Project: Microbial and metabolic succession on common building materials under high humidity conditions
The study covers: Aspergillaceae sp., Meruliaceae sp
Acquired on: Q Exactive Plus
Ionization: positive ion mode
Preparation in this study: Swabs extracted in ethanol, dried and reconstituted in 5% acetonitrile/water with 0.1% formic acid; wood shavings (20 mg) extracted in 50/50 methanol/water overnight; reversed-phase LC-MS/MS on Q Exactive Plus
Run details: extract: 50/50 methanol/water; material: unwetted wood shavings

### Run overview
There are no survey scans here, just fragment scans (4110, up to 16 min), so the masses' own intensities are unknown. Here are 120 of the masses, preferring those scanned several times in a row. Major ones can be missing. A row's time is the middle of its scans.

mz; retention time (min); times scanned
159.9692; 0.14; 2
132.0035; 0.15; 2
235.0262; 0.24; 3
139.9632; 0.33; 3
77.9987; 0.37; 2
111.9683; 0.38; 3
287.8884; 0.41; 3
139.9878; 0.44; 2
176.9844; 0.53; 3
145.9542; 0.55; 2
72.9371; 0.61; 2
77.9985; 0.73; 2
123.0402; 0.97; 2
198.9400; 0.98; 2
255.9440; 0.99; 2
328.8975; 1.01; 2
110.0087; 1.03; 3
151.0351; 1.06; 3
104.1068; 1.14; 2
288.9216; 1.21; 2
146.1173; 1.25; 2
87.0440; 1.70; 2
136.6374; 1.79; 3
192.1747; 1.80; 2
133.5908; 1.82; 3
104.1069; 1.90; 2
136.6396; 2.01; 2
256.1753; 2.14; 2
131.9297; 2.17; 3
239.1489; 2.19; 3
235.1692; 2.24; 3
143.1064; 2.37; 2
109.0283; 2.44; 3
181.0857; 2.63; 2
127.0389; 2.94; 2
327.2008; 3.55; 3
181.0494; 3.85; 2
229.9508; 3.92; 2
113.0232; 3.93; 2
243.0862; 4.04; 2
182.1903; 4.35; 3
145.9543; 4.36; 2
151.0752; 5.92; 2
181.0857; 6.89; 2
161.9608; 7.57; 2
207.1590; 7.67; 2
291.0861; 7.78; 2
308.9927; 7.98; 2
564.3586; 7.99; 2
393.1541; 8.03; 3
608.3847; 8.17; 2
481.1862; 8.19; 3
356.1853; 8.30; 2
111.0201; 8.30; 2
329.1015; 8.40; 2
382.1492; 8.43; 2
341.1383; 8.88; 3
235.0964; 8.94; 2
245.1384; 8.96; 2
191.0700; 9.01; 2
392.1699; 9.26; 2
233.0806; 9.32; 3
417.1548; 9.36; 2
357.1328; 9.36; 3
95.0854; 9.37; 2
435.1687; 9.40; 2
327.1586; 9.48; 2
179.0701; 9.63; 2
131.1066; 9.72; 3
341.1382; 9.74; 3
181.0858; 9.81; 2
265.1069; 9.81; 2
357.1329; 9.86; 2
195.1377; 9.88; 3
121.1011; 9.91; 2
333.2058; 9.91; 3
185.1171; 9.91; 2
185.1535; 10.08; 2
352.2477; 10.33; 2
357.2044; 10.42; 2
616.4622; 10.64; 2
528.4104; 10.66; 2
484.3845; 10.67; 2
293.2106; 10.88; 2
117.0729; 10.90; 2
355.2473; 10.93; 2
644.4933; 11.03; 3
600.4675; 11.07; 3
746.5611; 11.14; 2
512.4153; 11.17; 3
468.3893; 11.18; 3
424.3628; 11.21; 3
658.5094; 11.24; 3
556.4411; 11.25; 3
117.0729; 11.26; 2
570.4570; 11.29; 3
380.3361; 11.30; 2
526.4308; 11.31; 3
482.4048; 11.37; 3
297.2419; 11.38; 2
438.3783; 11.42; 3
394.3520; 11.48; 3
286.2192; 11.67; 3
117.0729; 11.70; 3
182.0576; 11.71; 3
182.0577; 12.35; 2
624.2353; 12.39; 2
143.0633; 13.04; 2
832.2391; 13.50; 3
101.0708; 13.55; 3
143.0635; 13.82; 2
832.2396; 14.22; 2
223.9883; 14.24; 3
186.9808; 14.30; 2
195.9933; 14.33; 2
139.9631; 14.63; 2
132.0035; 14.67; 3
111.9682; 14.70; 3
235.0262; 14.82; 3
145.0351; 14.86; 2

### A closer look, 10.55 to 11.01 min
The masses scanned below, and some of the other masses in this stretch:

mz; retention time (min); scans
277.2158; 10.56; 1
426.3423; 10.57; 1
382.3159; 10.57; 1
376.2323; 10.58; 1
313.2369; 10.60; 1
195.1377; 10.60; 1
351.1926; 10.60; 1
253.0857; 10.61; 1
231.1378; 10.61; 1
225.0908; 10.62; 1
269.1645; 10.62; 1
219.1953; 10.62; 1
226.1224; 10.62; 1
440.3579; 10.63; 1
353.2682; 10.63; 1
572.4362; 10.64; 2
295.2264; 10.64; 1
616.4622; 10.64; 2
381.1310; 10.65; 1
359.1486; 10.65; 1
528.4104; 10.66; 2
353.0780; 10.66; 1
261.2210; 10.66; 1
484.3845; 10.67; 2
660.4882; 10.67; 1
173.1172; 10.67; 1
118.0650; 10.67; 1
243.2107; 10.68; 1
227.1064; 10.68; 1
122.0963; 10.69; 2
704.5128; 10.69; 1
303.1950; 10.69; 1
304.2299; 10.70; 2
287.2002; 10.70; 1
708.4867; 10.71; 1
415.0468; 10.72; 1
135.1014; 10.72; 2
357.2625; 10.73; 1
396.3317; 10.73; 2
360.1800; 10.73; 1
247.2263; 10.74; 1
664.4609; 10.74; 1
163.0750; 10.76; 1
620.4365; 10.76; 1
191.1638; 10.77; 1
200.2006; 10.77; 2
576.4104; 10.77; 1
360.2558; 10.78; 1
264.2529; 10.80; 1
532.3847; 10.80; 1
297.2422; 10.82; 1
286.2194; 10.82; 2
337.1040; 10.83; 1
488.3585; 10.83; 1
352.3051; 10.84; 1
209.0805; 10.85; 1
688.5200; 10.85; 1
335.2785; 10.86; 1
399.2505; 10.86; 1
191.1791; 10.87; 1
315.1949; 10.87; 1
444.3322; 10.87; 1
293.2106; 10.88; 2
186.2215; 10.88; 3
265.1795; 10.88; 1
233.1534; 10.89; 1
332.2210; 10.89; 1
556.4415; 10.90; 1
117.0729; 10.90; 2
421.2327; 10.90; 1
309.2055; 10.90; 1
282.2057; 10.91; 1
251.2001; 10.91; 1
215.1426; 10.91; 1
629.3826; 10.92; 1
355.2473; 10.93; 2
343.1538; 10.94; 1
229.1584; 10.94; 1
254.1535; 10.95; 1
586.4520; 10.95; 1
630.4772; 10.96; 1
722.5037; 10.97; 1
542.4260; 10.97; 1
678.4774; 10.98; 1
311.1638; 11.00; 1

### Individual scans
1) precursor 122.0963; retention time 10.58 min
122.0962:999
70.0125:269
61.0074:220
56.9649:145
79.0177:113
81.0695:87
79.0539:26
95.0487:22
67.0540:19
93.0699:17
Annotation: Best ion formula, uncertain: C8H12N+. This ion alone may not settle the call.

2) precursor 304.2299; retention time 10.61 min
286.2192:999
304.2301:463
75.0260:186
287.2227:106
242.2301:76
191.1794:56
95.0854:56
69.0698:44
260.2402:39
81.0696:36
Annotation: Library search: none. Ranked ion formulas (unconfirmed): C16H34NO2S+ 0.87. The first would be C16H33NO2S as [M+H]+. If C16H34NO2S+: assigned product ions: 286.2192 C16H32NOS+, 191.1794 C14H23+, 95.0854 C7H11+, 75.0260 C3H7S+, 69.0698 C5H9+. Mass differences fit H2O to 286.2192.

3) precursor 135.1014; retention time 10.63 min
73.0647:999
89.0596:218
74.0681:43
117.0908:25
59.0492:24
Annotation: [M+H]+ of C6H14O3, probably 2-(2-Ethoxyethoxy)ethanol, CCOCCOCCO. (p = 0.80). Class: Organooxygen compounds.
Fragment ions: 73.0647 C4H9O+ (piece *CCOCC) | 89.0596 C4H9O2+ loss of C2H6O
Chance of each structure for C6H14O3 [M+H]+: 2-(2-Ethoxyethoxy)ethanol, CCOCCOCCO, p=0.80 | not listed, p=0.20

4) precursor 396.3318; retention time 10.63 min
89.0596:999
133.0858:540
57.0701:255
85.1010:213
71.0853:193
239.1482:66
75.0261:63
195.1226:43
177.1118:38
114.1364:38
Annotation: [M+NH4]+ of C20H42O6; a weak lead is 2-[2-[2-[2-(2-decoxyethoxy)ethoxy]ethoxy]ethoxy]ethanol, CCCCCCCCCCOCCOCCOCCOCCOCCO or something close to it. (p = 0.51). Class: Organooxygen compounds.
Fragment ions: 57.0701 C4H9+ | 71.0853 C5H11+ | 85.1010 C6H13+ | 89.0596 C4H9O2+ | 133.0858 C6H13O3+ | 195.1226 C8H19O5+ | 239.1482 C10H23O6+ loss of C10H23N

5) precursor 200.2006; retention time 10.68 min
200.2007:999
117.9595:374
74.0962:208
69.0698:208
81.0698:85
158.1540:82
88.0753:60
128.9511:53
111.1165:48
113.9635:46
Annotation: Likely formula C12H25NO ([M+H]+, ion C12H26NO+). (p = 0.85).
Fragment ions: 69.0698 C5H9+ loss of C7H17NO | 74.0962 C4H12N+ loss of C8H14O | 81.0698 C6H9+ | 88.0753 C4H10NO+ loss of C8H16 | 111.1165 C8H15+ loss of C4H11NO | 158.1540 C9H20NO+ loss of C3H6 | 200.2007 C12H26NO+ precursor
Chance of each structure for C12H25NO [M+H]+: N,N-diethyloctanamide, CCCCCCCC(=O)N(CC)CC, p=0.16 | not listed, p=0.84

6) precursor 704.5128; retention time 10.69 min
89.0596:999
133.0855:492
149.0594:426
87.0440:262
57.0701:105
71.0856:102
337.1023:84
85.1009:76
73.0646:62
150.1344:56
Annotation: [M+NH4]+ of C34H70O13; a weak lead is CCCCCCCCCCOCCOCCOCCOCCOCCOCCOCCOCCOCCOCCOCCOCCO or something close to it. (p = 0.54). Class: Organooxygen compounds.
Fragment ions: 57.0701 C4H9+ | 71.0856 C5H11+ | 73.0646 C4H9O+ | 85.1009 C6H13+ | 87.0440 C4H7O2+ | 89.0596 C4H9O2+ | 133.0855 C6H13O3+ | 149.0594 C9H9O2+

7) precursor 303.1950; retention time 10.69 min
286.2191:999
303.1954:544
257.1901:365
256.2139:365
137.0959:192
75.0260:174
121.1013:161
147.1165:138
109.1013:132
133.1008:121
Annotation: Composition C19H27O3+; not identified further.

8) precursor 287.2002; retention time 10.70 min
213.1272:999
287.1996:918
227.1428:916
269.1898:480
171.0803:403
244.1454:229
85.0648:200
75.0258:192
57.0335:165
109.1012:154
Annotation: Composition C19H27O2+; not identified further. (p = 1.00). Class: Prenol lipids.
Fragment ions: 57.0335 C3H5O+ | 85.0648 C5H9O+ | 109.1012 C8H13+ loss of C11H14O2 | 171.0803 C12H11O+ loss of C7H16O | 213.1272 C15H17O+ loss of C4H10O | 227.1428 C16H19O+ loss of C3H8O | 244.1454 C16H20O2+• | 269.1898 C19H25O+ loss of H2O | 287.1996 C19H27O2+ precursor

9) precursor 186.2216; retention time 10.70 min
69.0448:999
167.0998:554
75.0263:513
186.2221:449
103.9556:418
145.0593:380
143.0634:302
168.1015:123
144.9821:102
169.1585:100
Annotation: Composition C12H28N+; not identified further. This scan alone may not settle the call. Much of the strong signal is not assigned to this ion.

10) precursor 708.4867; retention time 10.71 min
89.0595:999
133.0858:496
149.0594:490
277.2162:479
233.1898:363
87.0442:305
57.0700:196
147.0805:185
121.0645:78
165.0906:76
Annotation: [M+NH4]+ of C36H66O12, probably Octoxynol-11, CC(C)(C)CC(C)(C)c1ccc(OCCOCCOCCOCCOCCOCCOCCOCCOCCOCCOCCO)cc1. (p = 0.73). Class: Benzene and substituted derivatives.
Fragment ions: 57.0700 C4H9+ (piece *C(C)(C)C) | 87.0442 C4H7O2+ | 89.0595 C4H9O2+ (piece *CCOCCO) | 121.0645 C8H9O+ | 133.0858 C6H13O3+ (piece *CCOCCOCCO) | 147.0805 C10H11O+ | 149.0594 C9H9O2+ | 165.0906 C10H13O2+ | 233.1898 C16H25O+ (piece *CCOc1ccc(C(C)(C)CC(C)(C)C)cc1) | 277.2162 C18H29O2+ (piece *CCOCCOc1ccc(C(C)(C)CC(C)(C)C)cc1)
Chance of each structure for C36H66O12 [M+NH4]+: Octoxynol-11, CC(C)(C)CC(C)(C)c1ccc(OCCOCCOCCOCCOCCOCCOCCOCCOCCOCCOCCO)cc1, p=0.73 | CCCCCCCCc1ccc(OCCOCCOCCOCCOCCOCCOCCOCCOCCOCCOCCO)cc1, p=0.03 | not listed, p=0.24

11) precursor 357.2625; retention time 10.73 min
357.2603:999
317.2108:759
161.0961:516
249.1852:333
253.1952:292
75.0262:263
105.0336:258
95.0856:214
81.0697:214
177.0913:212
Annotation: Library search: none. No confident formula. By mass alone: 95.0856 C7H11+, 81.0697 C6H9+.

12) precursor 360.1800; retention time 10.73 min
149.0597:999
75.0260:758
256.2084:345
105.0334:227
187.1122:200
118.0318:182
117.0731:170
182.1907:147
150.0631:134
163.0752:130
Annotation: Best ion formula, uncertain: C20H26NO5+.

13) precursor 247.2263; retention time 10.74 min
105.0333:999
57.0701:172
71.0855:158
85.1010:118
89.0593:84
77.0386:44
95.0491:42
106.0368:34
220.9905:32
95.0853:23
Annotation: Best ion formula, uncertain: C14H31O3+.

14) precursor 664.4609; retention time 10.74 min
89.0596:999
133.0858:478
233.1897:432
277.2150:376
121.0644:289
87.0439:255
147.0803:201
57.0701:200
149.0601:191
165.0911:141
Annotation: Likely formula C34H62O11 ([M+NH4]+, ion C34H66NO11+). (p = 0.97).
Fragment ions: 57.0701 C4H9+ | 87.0439 C4H7O2+ | 89.0596 C4H9O2+ | 121.0644 C8H9O+ | 133.0858 C6H13O3+ | 147.0803 C10H11O+ | 149.0601 C9H9O2+ | 165.0911 C10H13O2+ | 233.1897 C16H25O+ | 277.2150 C18H29O2+
Chance of each structure for C34H62O11 [M+NH4]+: Oxtoxynol-10, CC(C)(C)CC(C)(C)c1ccc(OCCOCCOCCOCCOCCOCCOCCOCCOCCOCCO)cc1, p=0.48 | CCCCCCCCc1ccc(OCCOCCOCCOCCOCCOCCOCCOCCOCCOCCO)cc1, p=0.10 | not listed, p=0.42

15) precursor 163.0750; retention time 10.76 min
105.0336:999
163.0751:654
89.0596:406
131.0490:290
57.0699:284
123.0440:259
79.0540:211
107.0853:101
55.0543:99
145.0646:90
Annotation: Composition C10H11O2+; not identified further. (p = 1.00).
Fragment ions: 55.0543 C4H7+ loss of C6H4O2 | 79.0540 C6H7+ loss of C4H4O2 | 105.0336 C7H5O+ loss of C3H6O | 107.0853 C8H11+ loss of C2O2 | 123.0440 C7H7O2+ loss of C3H4 | 131.0490 C9H7O+ loss of CH4O | 145.0646 C10H9O+ loss of H2O | 163.0751 C10H11O2+ precursor

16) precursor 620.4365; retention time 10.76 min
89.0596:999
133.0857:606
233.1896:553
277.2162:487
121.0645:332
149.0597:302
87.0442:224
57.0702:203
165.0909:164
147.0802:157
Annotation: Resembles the [M+NH4]+ spectrum of Nonoxynol-9 (CCCCCCCCCc1ccc(OCCOCCOCCOCCOCCOCCOCCOCCOCCO)cc1, m/z 634.4525); the precursor differs by -CH2. Formula C32H58O10, [M+NH4]+. Reads as one CH2 fewer (demethylated form or lower homolog). The link is tentative.
Fragment ions: 57.0702 C4H9+ | 87.0442 C4H7O2+ | 89.0596 C4H9O2+ | 121.0645 C8H9O+ | 133.0857 C6H13O3+ | 147.0802 C10H11O+ | 165.0909 C10H13O2+ | 233.1896 C16H25O+ | 277.2162 C18H29O2+

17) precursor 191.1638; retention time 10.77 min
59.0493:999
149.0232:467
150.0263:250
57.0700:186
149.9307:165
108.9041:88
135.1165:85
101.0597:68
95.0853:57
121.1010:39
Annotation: Likely formula C10H22O3 ([M+H]+, ion C10H23O3+). (p = 0.94). Class: Organooxygen compounds.
Fragment ions: 57.0700 C4H9+ loss of C6H14O3 | 59.0493 C3H7O+ loss of C7H16O2 | 95.0853 C7H11+ | 101.0597 C5H9O2+
Chance of each structure for C10H22O3 [M+H]+: 1-(1-butoxypropan-2-yloxy)propan-2-ol, CCCCOCC(C)OCC(C)O, p=0.17 | 3-(3-butoxypropoxy)propan-1-ol, CCCCOCCCOCCCO (in silico), p=0.03 | not listed, p=0.80

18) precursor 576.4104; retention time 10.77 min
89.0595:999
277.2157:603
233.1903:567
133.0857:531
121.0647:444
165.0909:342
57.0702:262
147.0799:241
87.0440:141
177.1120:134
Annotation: [M+NH4]+ of C30H54O9; best candidate, uncertain: Anapoe-X-114, CC(C)(C)CC(C)(C)c1ccc(OCCOCCOCCOCCOCCOCCOCCOCCO)cc1. (p = 0.51).
Fragment ions: 57.0702 C4H9+ | 87.0440 C4H7O2+ | 89.0595 C4H9O2+ | 121.0647 C8H9O+ | 133.0857 C6H13O3+ | 147.0799 C10H11O+ | 165.0909 C10H13O2+ | 177.1120 C8H17O4+ | 233.1903 C16H25O+ | 277.2157 C18H29O2+
Chance of each structure for C30H54O9 [M+NH4]+: Anapoe-X-114, CC(C)(C)CC(C)(C)c1ccc(OCCOCCOCCOCCOCCOCCOCCOCCO)cc1, p=0.51 | CCCCCCCCc1ccc(OCCOCCOCCOCCOCCOCCOCCOCCO)cc1, p=0.11 | not listed, p=0.38

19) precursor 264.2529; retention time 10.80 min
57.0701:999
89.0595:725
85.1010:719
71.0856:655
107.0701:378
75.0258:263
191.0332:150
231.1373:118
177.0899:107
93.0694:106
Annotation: Likely formula C14H30O3 ([M+NH4]+, ion C14H34NO3+). (p = 0.91). Class: Organooxygen compounds.
Fragment ions: 57.0701 C4H9+ | 71.0856 C5H11+ | 85.1010 C6H13+ | 93.0694 C7H9+ | 107.0701 C4H11O3+ loss of C10H23N
Chance of each structure for C14H30O3 [M+NH4]+: 2-(2-decoxyethoxy)ethanol, CCCCCCCCCCOCCOCCO, p=0.13 | 2-[2-(7-methylnonoxy)ethoxy]ethanol, CCC(C)CCCCCCOCCOCCO, p=0.10 | 2-[2-(8-methylnonoxy)ethoxy]ethanol, CC(C)CCCCCCCOCCOCCO, p=0.05 | 2-[2-(3-methylnonoxy)ethoxy]ethanol, CCCCCCC(C)CCOCCOCCO, p=0.03 | CC(C)CCCC(C)CCOCCOCCO (in silico), p=0.03 | not listed, p=0.66

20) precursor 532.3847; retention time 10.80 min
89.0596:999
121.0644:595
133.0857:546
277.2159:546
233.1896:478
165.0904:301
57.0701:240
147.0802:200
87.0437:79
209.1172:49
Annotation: [M+NH4]+ of C28H50O8, probably CC(C)(C)CC(C)(C)c1ccc(OCCOCCOCCOCCOCCOCCOCCO)cc1. (p = 0.78). Class: Benzene and substituted derivatives.
Fragment ions: 57.0701 C4H9+ (piece *C(C)(C)C) | 87.0437 C4H7O2+ | 121.0644 C8H9O+ | 147.0802 C10H11O+ | 165.0904 C10H13O2+ | 209.1172 C12H17O3+ | 233.1896 C16H25O+ (piece *CCOc1ccc(C(C)(C)CC(C)(C)C)cc1) | 277.2159 C18H29O2+ (piece *CCOCCOc1ccc(C(C)(C)CC(C)(C)C)cc1)
Chance of each structure for C28H50O8 [M+NH4]+: CC(C)(C)CC(C)(C)c1ccc(OCCOCCOCCOCCOCCOCCOCCO)cc1, p=0.78 | not listed, p=0.22

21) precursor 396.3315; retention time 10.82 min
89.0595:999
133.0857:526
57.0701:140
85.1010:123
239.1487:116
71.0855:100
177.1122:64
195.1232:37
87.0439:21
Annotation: [M+NH4]+ of C20H42O6; a weak lead is 2-[2-[2-[2-(2-decoxyethoxy)ethoxy]ethoxy]ethoxy]ethanol, CCCCCCCCCCOCCOCCOCCOCCOCCO or something close to it. (p = 0.52). Class: Organooxygen compounds.
Fragment ions: 57.0701 C4H9+ | 71.0855 C5H11+ | 85.1010 C6H13+ | 89.0595 C4H9O2+ | 133.0857 C6H13O3+ | 177.1122 C8H17O4+ | 239.1487 C10H23O6+ loss of C10H23N

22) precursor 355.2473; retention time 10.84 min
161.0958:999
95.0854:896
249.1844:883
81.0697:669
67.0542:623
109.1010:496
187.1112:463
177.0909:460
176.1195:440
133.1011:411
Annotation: Likely formula C20H34O5 ([M+H]+, ion C20H35O5+). (p = 0.92).
Fragment ions: 67.0542 C5H7+ | 81.0697 C6H9+ | 95.0854 C7H11+ | 109.1010 C8H13+ | 133.1011 C10H13+ | 161.0958 C11H13O+ | 176.1195 C12H16O+• | 177.0909 C11H13O2+ | 187.1112 C13H15O+ | 249.1844 C16H25O2+ loss of C4H10O3

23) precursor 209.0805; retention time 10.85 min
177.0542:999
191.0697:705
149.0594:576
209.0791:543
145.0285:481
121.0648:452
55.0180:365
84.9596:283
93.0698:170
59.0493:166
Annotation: C11H12O4, [M+H]+: Sinapaldehyde or an isomer (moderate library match). O(C)c1cc(C=CC=O)cc(OC)c1O. (Benzenoids > Phenols).
Fragment ions: 55.0180 C3H3O+ loss of C8H10O3 | 93.0698 C7H9+ loss of C4H4O4 | 121.0648 C8H9O+ loss of C3H4O3 | 145.0285 C9H5O2+ | 149.0594 C9H9O2+ loss of C2H4O2 | 177.0542 C10H9O3+ loss of CH4O | 191.0697 C11H11O3+ loss of H2O | 209.0791 C11H13O4+ precursor

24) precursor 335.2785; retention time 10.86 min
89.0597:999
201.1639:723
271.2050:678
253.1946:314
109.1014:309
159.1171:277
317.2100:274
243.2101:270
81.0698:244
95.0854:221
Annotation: Composition C18H39O5+; not identified further. This ion alone may not settle the call. (p = 0.91).
Fragment ions: 81.0698 C6H9+ | 95.0854 C7H11+ | 109.1014 C8H13+ | 159.1171 C12H15+

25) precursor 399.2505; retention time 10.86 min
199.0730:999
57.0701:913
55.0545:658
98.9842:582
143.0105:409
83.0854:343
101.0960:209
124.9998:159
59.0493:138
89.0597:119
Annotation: Neutral formula C18H39O7P ([M+H]+); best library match Tri(butoxyethyl)phosphate, SMILES C(C)CCOCCOP(=O)(OCCOCCCC)OCCOCCCC. (Organic phosphoric acids and derivatives).
Fragment ions: 55.0545 C4H7+ | 57.0701 C4H9+ | 59.0493 C3H7O+ | 83.0854 C6H11+ | 89.0597 C4H9O2+ | 98.9842 H4O4P+ | 101.0960 C6H13O+ | 124.9998 C2H6O4P+ | 143.0105 C2H8O5P+ | 199.0730 C6H16O5P+

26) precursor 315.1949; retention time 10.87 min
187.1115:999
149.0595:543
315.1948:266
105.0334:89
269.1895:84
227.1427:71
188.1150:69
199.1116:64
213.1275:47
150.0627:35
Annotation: [M+H]+ of C20H26O3. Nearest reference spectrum 1,4a-dimethyl-9-oxo-7-propan-2-yl-3,4,10,10a-tetrahydro-2H-phenanthrene-1-carboxylic acid, CC(C)c1ccc2c(c1)C(=O)CC1C(C)(C(=O)O)CCCC21C; the fit is partial, so an isomer is as likely. Class: Lipids and lipid-like molecules / Prenol lipids.
Fragment ions: 187.1115 C13H15O+ loss of C7H12O2 | 199.1116 C14H15O+ loss of C6H12O2 | 213.1275 C15H17O+ loss of C5H10O2 | 227.1427 C16H19O+ loss of C4H8O2 | 269.1895 C19H25O+ loss of CH2O2 | 315.1948 C20H27O3+ precursor

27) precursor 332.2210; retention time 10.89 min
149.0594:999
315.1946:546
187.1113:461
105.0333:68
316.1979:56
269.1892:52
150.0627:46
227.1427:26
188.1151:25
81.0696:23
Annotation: Elutes with scan 26, and the two masses fit one molecule, C20H26O3, as [M+H]+ there and [M+NH4]+ here. The ion is then C20H30NO3+.
Fragment ions: 105.0333 C7H5O+ | 149.0594 C9H9O2+ loss of C11H21NO | 187.1113 C13H15O+ loss of C7H15NO2 | 269.1892 C19H25O+ loss of CH5NO2 | 315.1946 C20H27O3+ loss of NH3

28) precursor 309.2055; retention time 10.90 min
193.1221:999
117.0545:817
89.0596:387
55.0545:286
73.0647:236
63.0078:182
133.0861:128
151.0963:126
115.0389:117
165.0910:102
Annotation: Best ion formula, uncertain: C18H29O4+. (p = 0.90).
Fragment ions: 55.0545 C4H7+ | 63.0078 CH3O3+ | 73.0647 C4H9O+ | 115.0389 C5H7O3+ loss of C13H22O | 117.0545 C5H9O3+ loss of C13H20O | 151.0963 C6H15O4+ loss of C12H14 | 165.0910 C10H13O2+ loss of C8H16O2 | 193.1221 C12H17O2+ loss of C6H12O2

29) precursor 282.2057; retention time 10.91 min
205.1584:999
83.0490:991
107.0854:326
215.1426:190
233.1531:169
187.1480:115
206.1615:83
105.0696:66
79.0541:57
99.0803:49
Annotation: Likely formula C16H24O3 ([M+NH4]+, ion C16H28NO3+). (p = 0.98).
Fragment ions: 79.0541 C6H7+ | 83.0490 C5H7O+ loss of C11H21NO2 | 99.0803 C6H11O+ loss of C10H17NO2 | 105.0696 C8H9+ loss of C8H19NO3 | 107.0854 C8H11+ loss of C8H17NO3 | 187.1480 C14H19+ | 205.1584 C14H21O+ loss of C2H7NO2 | 215.1426 C15H19O+ | 233.1531 C15H21O2+
Chance of each structure for C16H24O3 [M+NH4]+: Dehydrojuvabione, COC(=O)C1=CCC(C(C)CC(=O)C=C(C)C)CC1, p=0.37 | not listed, p=0.63

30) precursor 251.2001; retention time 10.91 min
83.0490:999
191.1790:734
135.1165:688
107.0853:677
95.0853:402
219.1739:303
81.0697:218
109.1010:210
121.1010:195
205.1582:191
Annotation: Composition C16H27O2+; not identified further. (p = 1.00).
Fragment ions: 81.0697 C6H9+ loss of C10H18O2 | 83.0490 C5H7O+ loss of C11H20O | 95.0853 C7H11+ loss of C9H16O2 | 107.0853 C8H11+ loss of C8H16O2 | 109.1010 C8H13+ loss of C8H14O2 | 121.1010 C9H13+ loss of C7H14O2 | 135.1165 C10H15+ loss of C6H12O2 | 191.1790 C14H23+ loss of C2H4O2 | 205.1582 C14H21O+ loss of C2H6O | 219.1739 C15H23O+ loss of CH4O

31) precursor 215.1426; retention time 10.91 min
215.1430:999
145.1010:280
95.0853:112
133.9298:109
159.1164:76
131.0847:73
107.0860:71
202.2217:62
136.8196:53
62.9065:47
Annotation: Composition C15H19O+; not identified further. (p = 0.99).
Fragment ions: 95.0853 C7H11+ loss of C8H8O | 107.0860 C8H11+ loss of C7H8O | 131.0847 C10H11+ loss of C5H8O | 145.1010 C11H13+ loss of C4H6O | 159.1164 C12H15+ loss of C3H4O | 215.1430 C15H19O+ precursor
Chance of each structure for C15H18O [M+H]+: 8-methyltricyclo[7.4.1.01,5]tetradeca-6,10,12-trien-14-one, CC1C=CC2CCCC23C=CC=CC1C3=O, p=0.12 | CC1(C)C=CC2=CCC=CC=C2C(=O)CC1, p=0.04 | not listed, p=0.84

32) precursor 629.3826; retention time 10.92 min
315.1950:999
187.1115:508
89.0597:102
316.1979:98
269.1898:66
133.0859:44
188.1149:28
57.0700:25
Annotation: Appears at about the same time as scan 26, and the two masses fit one molecule, C20H26O3, as [M+H]+ there and [2M+H]+ here. That would make the ion C40H53O6+.
Fragment ions: 187.1115 C13H15O+ | 269.1898 C19H25O+ | 315.1950 C20H27O3+

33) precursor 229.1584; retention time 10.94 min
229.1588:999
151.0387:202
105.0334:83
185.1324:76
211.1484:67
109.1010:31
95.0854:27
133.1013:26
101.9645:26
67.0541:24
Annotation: Best ion formula, uncertain: C16H21O+. (p = 0.83).
Fragment ions: 67.0541 C5H7+ loss of C11H14O | 95.0854 C7H11+ loss of C9H10O | 105.0334 C7H5O+ loss of C9H16 | 109.1010 C8H13+ loss of C8H8O | 133.1013 C10H13+ loss of C6H8O | 185.1324 C14H17+ loss of C2H4O | 211.1484 C16H19+ loss of H2O | 229.1588 C16H21O+ precursor

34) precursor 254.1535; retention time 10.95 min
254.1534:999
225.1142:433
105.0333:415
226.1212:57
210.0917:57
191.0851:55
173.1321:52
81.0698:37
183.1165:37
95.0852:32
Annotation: [M+H]+ of C17H19NO; best candidate, uncertain: [4-(diethylamino)phenyl]-phenylmethanone, CCN(CC)c1ccc(C(=O)c2ccccc2)cc1. (p = 0.56). Class: Benzene and substituted derivatives.
Fragment ions: 81.0698 C6H9+ loss of C11H11NO | 95.0852 C7H11+ loss of C10H9NO | 105.0333 C7H5O+ loss of C10H15N | 173.1321 C13H17+ loss of C4H3NO | 183.1165 C14H15+ loss of C3H5NO | 191.0851 C15H11+ | 210.0917 C14H12NO+ loss of C3H8 | 225.1142 C15H15NO+• | 226.1212 C15H16NO+ loss of C2H4 | 254.1534 C17H20NO+ precursor
Chance of each structure for C17H19NO [M+H]+: [4-(diethylamino)phenyl]-phenylmethanone, CCN(CC)c1ccc(C(=O)c2ccccc2)cc1, p=0.56 | not listed, p=0.44

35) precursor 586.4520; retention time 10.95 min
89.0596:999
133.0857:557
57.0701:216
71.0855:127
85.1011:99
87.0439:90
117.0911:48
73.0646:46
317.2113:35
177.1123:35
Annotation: [M+NH4]+ of C29H60O10; a weak lead is CCCCCCCCCCCOCCOCCOCCOCCOCCOCCOCCOCCOCCO or something close to it. (p = 0.53). Class: Organooxygen compounds.
Fragment ions: 57.0701 C4H9+ | 71.0855 C5H11+ | 73.0646 C4H9O+ | 85.1011 C6H13+ | 87.0439 C4H7O2+ | 89.0596 C4H9O2+ | 117.0911 C6H13O2+ | 133.0857 C6H13O3+

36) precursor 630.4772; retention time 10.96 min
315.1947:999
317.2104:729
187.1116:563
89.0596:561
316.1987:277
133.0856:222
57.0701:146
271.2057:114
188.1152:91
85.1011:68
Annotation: Likely formula C31H64O11 ([M+NH4]+, ion C31H68NO11+). (p = 0.85). Class: Organooxygen compounds. This scan alone may not settle the call.
Fragment ions: 57.0701 C4H9+ | 85.1011 C6H13+ | 89.0596 C4H9O2+ | 133.0856 C6H13O3+ | 187.1116 C13H15O+ | 271.2057 C19H27O+ | 315.1947 C20H27O3+ | 317.2104 C20H29O3+
Chance of each structure for C31H64O11 [M+NH4]+: CCCCCCCCCCCOCCOCCOCCOCCOCCOCCOCCOCCOCCOCCO, p=0.48 | not listed, p=0.52

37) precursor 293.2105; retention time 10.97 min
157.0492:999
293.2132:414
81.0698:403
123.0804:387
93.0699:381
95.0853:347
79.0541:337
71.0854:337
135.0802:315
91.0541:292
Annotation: Composition C18H29O3+; not identified further. (p = 1.00).
Fragment ions: 71.0854 C5H11+ | 79.0541 C6H7+ | 81.0698 C6H9+ | 91.0541 C7H7+ | 93.0699 C7H9+ | 95.0853 C7H11+ loss of C11H18O3 | 123.0804 C8H11O+ loss of C10H18O2 | 135.0802 C9H11O+ loss of C9H18O2 | 293.2132 C18H29O3+ precursor

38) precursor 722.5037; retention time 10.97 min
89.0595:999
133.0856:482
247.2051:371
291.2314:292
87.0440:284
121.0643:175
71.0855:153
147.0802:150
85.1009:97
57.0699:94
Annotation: [M+NH4]+ of C37H68O12; a weak lead is CCCCCCCCCc1ccc(OCCOCCOCCOCCOCCOCCOCCOCCOCCOCCOCCO)cc1 or something close to it. (p = 0.53). Class: Phenol ethers.
Fragment ions: 57.0699 C4H9+ | 71.0855 C5H11+ | 85.1009 C6H13+ | 87.0440 C4H7O2+ | 89.0595 C4H9O2+ | 121.0643 C8H9O+ | 133.0856 C6H13O3+ | 147.0802 C10H11O+ | 247.2051 C17H27O+ | 291.2314 C19H31O2+
Chance of each structure for C37H68O12 [M+NH4]+: CCCCCCCCCc1ccc(OCCOCCOCCOCCOCCOCCOCCOCCOCCOCCOCCO)cc1, p=0.37 | CCCCCCC(C)(C)c1ccc(OCCOCCOCCOCCOCCOCCOCCOCCOCCOCCOCCO)cc1, p=0.11 | CCC(C)CCC(CC)c1ccc(OCCOCCOCCOCCOCCOCCOCCOCCOCCOCCOCCO)cc1, p=0.06 | not listed, p=0.46

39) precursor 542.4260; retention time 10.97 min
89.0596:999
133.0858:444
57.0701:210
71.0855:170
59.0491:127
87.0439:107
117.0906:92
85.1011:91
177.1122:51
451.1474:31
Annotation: [M+NH4]+ of C27H56O9; a weak lead is CCCCCCCCCCCOCCOCCOCCOCCOCCOCCOCCOCCO or something close to it. (p = 0.59). Class: Organooxygen compounds.
Fragment ions: 57.0701 C4H9+ | 59.0491 C3H7O+ | 71.0855 C5H11+ | 85.1011 C6H13+ | 87.0439 C4H7O2+ | 89.0596 C4H9O2+ | 117.0906 C6H13O2+ | 133.0858 C6H13O3+ | 177.1122 C8H17O4+

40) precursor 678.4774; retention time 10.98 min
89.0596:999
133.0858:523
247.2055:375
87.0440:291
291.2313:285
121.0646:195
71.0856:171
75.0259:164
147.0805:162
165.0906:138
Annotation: Likely formula C35H64O11 ([M+NH4]+, ion C35H68NO11+). (p = 0.96). Class: Phenol ethers.
Fragment ions: 71.0856 C5H11+ | 87.0440 C4H7O2+ | 89.0596 C4H9O2+ | 121.0646 C8H9O+ | 133.0858 C6H13O3+ | 147.0805 C10H11O+ | 165.0906 C10H13O2+ | 247.2055 C17H27O+ | 291.2313 C19H31O2+
Chance of each structure for C35H64O11 [M+NH4]+: CCCCCCCCCc1ccc(OCCOCCOCCOCCOCCOCCOCCOCCOCCOCCO)cc1, p=0.29 | CCCCCCC(C)(C)c1ccc(OCCOCCOCCOCCOCCOCCOCCOCCOCCOCCO)cc1, p=0.14 | CC(C)C(C)CC(C)(C)c1ccc(OCCOCCOCCOCCOCCOCCOCCOCCOCCOCCO)cc1, p=0.06 | CC(C)CCCCCCc1ccc(OCCOCCOCCOCCOCCOCCOCCOCCOCCOCCO)cc1, p=0.03 | not listed, p=0.48

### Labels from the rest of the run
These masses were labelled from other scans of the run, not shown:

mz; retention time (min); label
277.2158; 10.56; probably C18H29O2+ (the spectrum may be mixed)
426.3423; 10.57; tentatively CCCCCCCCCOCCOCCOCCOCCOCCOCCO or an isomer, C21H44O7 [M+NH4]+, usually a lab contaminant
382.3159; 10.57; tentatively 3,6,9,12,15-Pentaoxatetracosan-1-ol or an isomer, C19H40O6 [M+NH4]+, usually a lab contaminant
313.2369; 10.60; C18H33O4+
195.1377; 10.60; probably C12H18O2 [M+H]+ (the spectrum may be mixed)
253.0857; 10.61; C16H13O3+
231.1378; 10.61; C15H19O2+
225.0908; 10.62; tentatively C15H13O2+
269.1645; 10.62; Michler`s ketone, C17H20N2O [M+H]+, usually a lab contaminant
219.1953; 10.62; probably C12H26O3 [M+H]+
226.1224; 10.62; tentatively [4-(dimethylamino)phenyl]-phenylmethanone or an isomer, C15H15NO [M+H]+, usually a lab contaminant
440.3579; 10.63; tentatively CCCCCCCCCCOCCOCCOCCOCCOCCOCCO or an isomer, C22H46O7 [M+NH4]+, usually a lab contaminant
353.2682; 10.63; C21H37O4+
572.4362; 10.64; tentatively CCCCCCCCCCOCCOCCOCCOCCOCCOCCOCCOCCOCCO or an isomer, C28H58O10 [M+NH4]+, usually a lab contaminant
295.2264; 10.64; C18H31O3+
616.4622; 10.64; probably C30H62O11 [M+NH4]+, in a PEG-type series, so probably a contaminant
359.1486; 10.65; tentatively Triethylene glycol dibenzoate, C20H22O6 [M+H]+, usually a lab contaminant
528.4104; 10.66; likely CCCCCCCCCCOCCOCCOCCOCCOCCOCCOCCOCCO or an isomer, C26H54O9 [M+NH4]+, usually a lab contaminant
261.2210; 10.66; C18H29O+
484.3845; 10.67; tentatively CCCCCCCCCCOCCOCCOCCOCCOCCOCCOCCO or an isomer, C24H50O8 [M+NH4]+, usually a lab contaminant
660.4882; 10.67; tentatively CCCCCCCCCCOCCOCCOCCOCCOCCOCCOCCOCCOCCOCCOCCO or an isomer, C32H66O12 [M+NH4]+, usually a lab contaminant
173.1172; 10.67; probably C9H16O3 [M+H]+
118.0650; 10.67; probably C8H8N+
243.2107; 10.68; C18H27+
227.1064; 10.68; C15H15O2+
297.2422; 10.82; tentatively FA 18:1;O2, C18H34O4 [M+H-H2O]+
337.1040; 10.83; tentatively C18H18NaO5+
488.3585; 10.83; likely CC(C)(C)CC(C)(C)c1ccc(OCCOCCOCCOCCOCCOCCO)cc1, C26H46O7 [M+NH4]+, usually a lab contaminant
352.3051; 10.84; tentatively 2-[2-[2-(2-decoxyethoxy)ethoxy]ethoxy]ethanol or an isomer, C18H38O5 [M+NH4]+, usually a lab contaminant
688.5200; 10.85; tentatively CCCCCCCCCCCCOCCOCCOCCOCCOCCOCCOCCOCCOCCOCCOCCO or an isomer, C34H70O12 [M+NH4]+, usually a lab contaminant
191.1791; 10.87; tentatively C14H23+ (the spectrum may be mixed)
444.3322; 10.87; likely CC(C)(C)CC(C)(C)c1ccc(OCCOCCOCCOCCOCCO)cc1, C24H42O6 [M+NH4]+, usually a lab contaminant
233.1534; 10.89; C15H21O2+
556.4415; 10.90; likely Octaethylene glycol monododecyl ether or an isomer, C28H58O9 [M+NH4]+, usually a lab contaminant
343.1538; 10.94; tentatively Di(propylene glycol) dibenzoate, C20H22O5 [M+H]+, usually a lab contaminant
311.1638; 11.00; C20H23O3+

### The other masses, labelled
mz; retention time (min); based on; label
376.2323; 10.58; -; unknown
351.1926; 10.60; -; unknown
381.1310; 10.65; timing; probably [M+Na]+ of the molecule that gives 359.1486 (tentatively Triethylene glycol dibenzoate), usually a lab contaminant
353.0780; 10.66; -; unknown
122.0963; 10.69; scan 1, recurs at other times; tentatively C8H12N+ (perhaps background, or a peak's tail)
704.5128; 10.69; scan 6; tentatively CCCCCCCCCCOCCOCCOCCOCCOCCOCCOCCOCCOCCOCCOCCOCCO or an isomer, C34H70O13 [M+NH4]+, usually a lab contaminant
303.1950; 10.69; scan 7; probably C19H27O3+
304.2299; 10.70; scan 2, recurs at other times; unknown (perhaps background, or a peak's tail)
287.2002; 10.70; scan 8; C19H27O2+
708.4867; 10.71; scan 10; likely Octoxynol-11, C36H66O12 [M+NH4]+, usually a lab contaminant
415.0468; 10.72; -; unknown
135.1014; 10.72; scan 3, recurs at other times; likely 2-(2-Ethoxyethoxy)ethanol, C6H14O3 [M+H]+, usually a lab contaminant (perhaps background, or a peak's tail)
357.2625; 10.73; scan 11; unknown
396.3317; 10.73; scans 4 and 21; tentatively 2-[2-[2-[2-(2-decoxyethoxy)ethoxy]ethoxy]ethoxy]ethanol or an isomer, C20H42O6 [M+NH4]+, usually a lab contaminant
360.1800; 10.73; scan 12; tentatively C20H26NO5+
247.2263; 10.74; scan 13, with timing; probably [M+H]+ of the molecule that gives 264.2529 (C14H30O3)
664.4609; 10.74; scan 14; probably C34H62O11 [M+NH4]+, in a PEG-type series, so probably a contaminant
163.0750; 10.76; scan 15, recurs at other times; C10H11O2+ (perhaps background, or a peak's tail)
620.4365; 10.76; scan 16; probably C32H58O10 [M+NH4]+, in a PEG-type series, so probably a contaminant
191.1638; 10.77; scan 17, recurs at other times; probably C10H22O3 [M+H]+ (perhaps background, or a peak's tail)
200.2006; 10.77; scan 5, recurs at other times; probably C12H25NO [M+H]+ (perhaps background, or a peak's tail)
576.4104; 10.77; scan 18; tentatively Anapoe-X-114, C30H54O9 [M+NH4]+, usually a lab contaminant
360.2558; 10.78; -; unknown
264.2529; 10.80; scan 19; probably C14H30O3 [M+NH4]+
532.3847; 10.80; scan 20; likely CC(C)(C)CC(C)(C)c1ccc(OCCOCCOCCOCCOCCOCCOCCO)cc1, C28H50O8 [M+NH4]+, usually a lab contaminant
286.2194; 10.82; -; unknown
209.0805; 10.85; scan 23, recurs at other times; tentatively Sinapaldehyde or an isomer, C11H12O4 [M+H]+ (perhaps background, or a peak's tail)
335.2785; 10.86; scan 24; probably C18H39O5+
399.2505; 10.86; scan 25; putatively Tri(butoxyethyl)phosphate, C18H39O7P [M+H]+, usually a lab contaminant
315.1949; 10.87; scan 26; tentatively 1,4a-dimethyl-9-oxo-7-propan-2-yl-3,4,10,10a-tetrahydro-2H-phenanthrene-1-carboxylic acid or an isomer, C20H26O3 [M+H]+
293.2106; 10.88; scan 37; C18H29O3+
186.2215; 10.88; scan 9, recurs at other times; probably C12H28N+ (the spectrum may be mixed) (perhaps background, or a peak's tail)
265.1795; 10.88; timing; probably [M+H]+ of the molecule that gives 282.2057 (C16H24O3)
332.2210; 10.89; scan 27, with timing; probably [M+NH4]+ of the molecule that gives 315.1949 (C20H26O3)
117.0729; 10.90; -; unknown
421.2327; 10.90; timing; probably [M+Na]+ of the molecule that gives 399.2505 (putatively Tri(butoxyethyl)phosphate), usually a lab contaminant
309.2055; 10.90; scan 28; tentatively C18H29O4+
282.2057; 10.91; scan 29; probably C16H24O3 [M+NH4]+
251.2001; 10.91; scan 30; C16H27O2+
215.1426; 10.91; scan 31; C15H19O+
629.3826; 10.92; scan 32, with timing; probably [2M+H]+ of the molecule that gives 315.1949 (C20H26O3)
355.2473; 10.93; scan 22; probably C20H34O5 [M+H]+
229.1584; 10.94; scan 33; tentatively C16H21O+
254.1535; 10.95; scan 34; tentatively [4-(diethylamino)phenyl]-phenylmethanone, C17H19NO [M+H]+, usually a lab contaminant
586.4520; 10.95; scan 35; tentatively CCCCCCCCCCCOCCOCCOCCOCCOCCOCCOCCOCCOCCO or an isomer, C29H60O10 [M+NH4]+, usually a lab contaminant
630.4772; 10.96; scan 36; probably C31H64O11 [M+NH4]+
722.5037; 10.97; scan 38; tentatively CCCCCCCCCc1ccc(OCCOCCOCCOCCOCCOCCOCCOCCOCCOCCOCCO)cc1 or an isomer, C37H68O12 [M+NH4]+, usually a lab contaminant
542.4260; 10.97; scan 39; tentatively CCCCCCCCCCCOCCOCCOCCOCCOCCOCCOCCOCCO or an isomer, C27H56O9 [M+NH4]+, usually a lab contaminant
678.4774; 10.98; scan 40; probably C35H64O11 [M+NH4]+, in a PEG-type series, so probably a contaminant

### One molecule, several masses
- At 10.65 min, 2 masses probably come from one molecule, tentatively Triethylene glycol dibenzoate (C20H22O6), usually a lab contaminant: 359.1486 [M+H]+ and 381.1310 [M+Na]+.
- At 10.80 min, 2 masses probably come from one molecule, C14H30O3: 264.2529 [M+NH4]+ and 247.2263 [M+H]+.
- At 10.86 min, 2 masses probably come from one molecule, putatively Tri(butoxyethyl)phosphate (C18H39O7P), usually a lab contaminant: 399.2505 [M+H]+ and 421.2327 [M+Na]+.
- At 10.87 min, 3 masses probably come from one molecule, tentatively 1,4a-dimethyl-9-oxo-7-propan-2-yl-3,4,10,10a-tetrahydro-2H-phenanthrene-1-carboxylic acid or an isomer (C20H26O3): 315.1949 [M+H]+, 332.2210 [M+NH4]+ and 629.3826 [2M+H]+.
- At 10.91 min, 2 masses probably come from one molecule, C16H24O3: 282.2057 [M+NH4]+ and 265.1795 [M+H]+.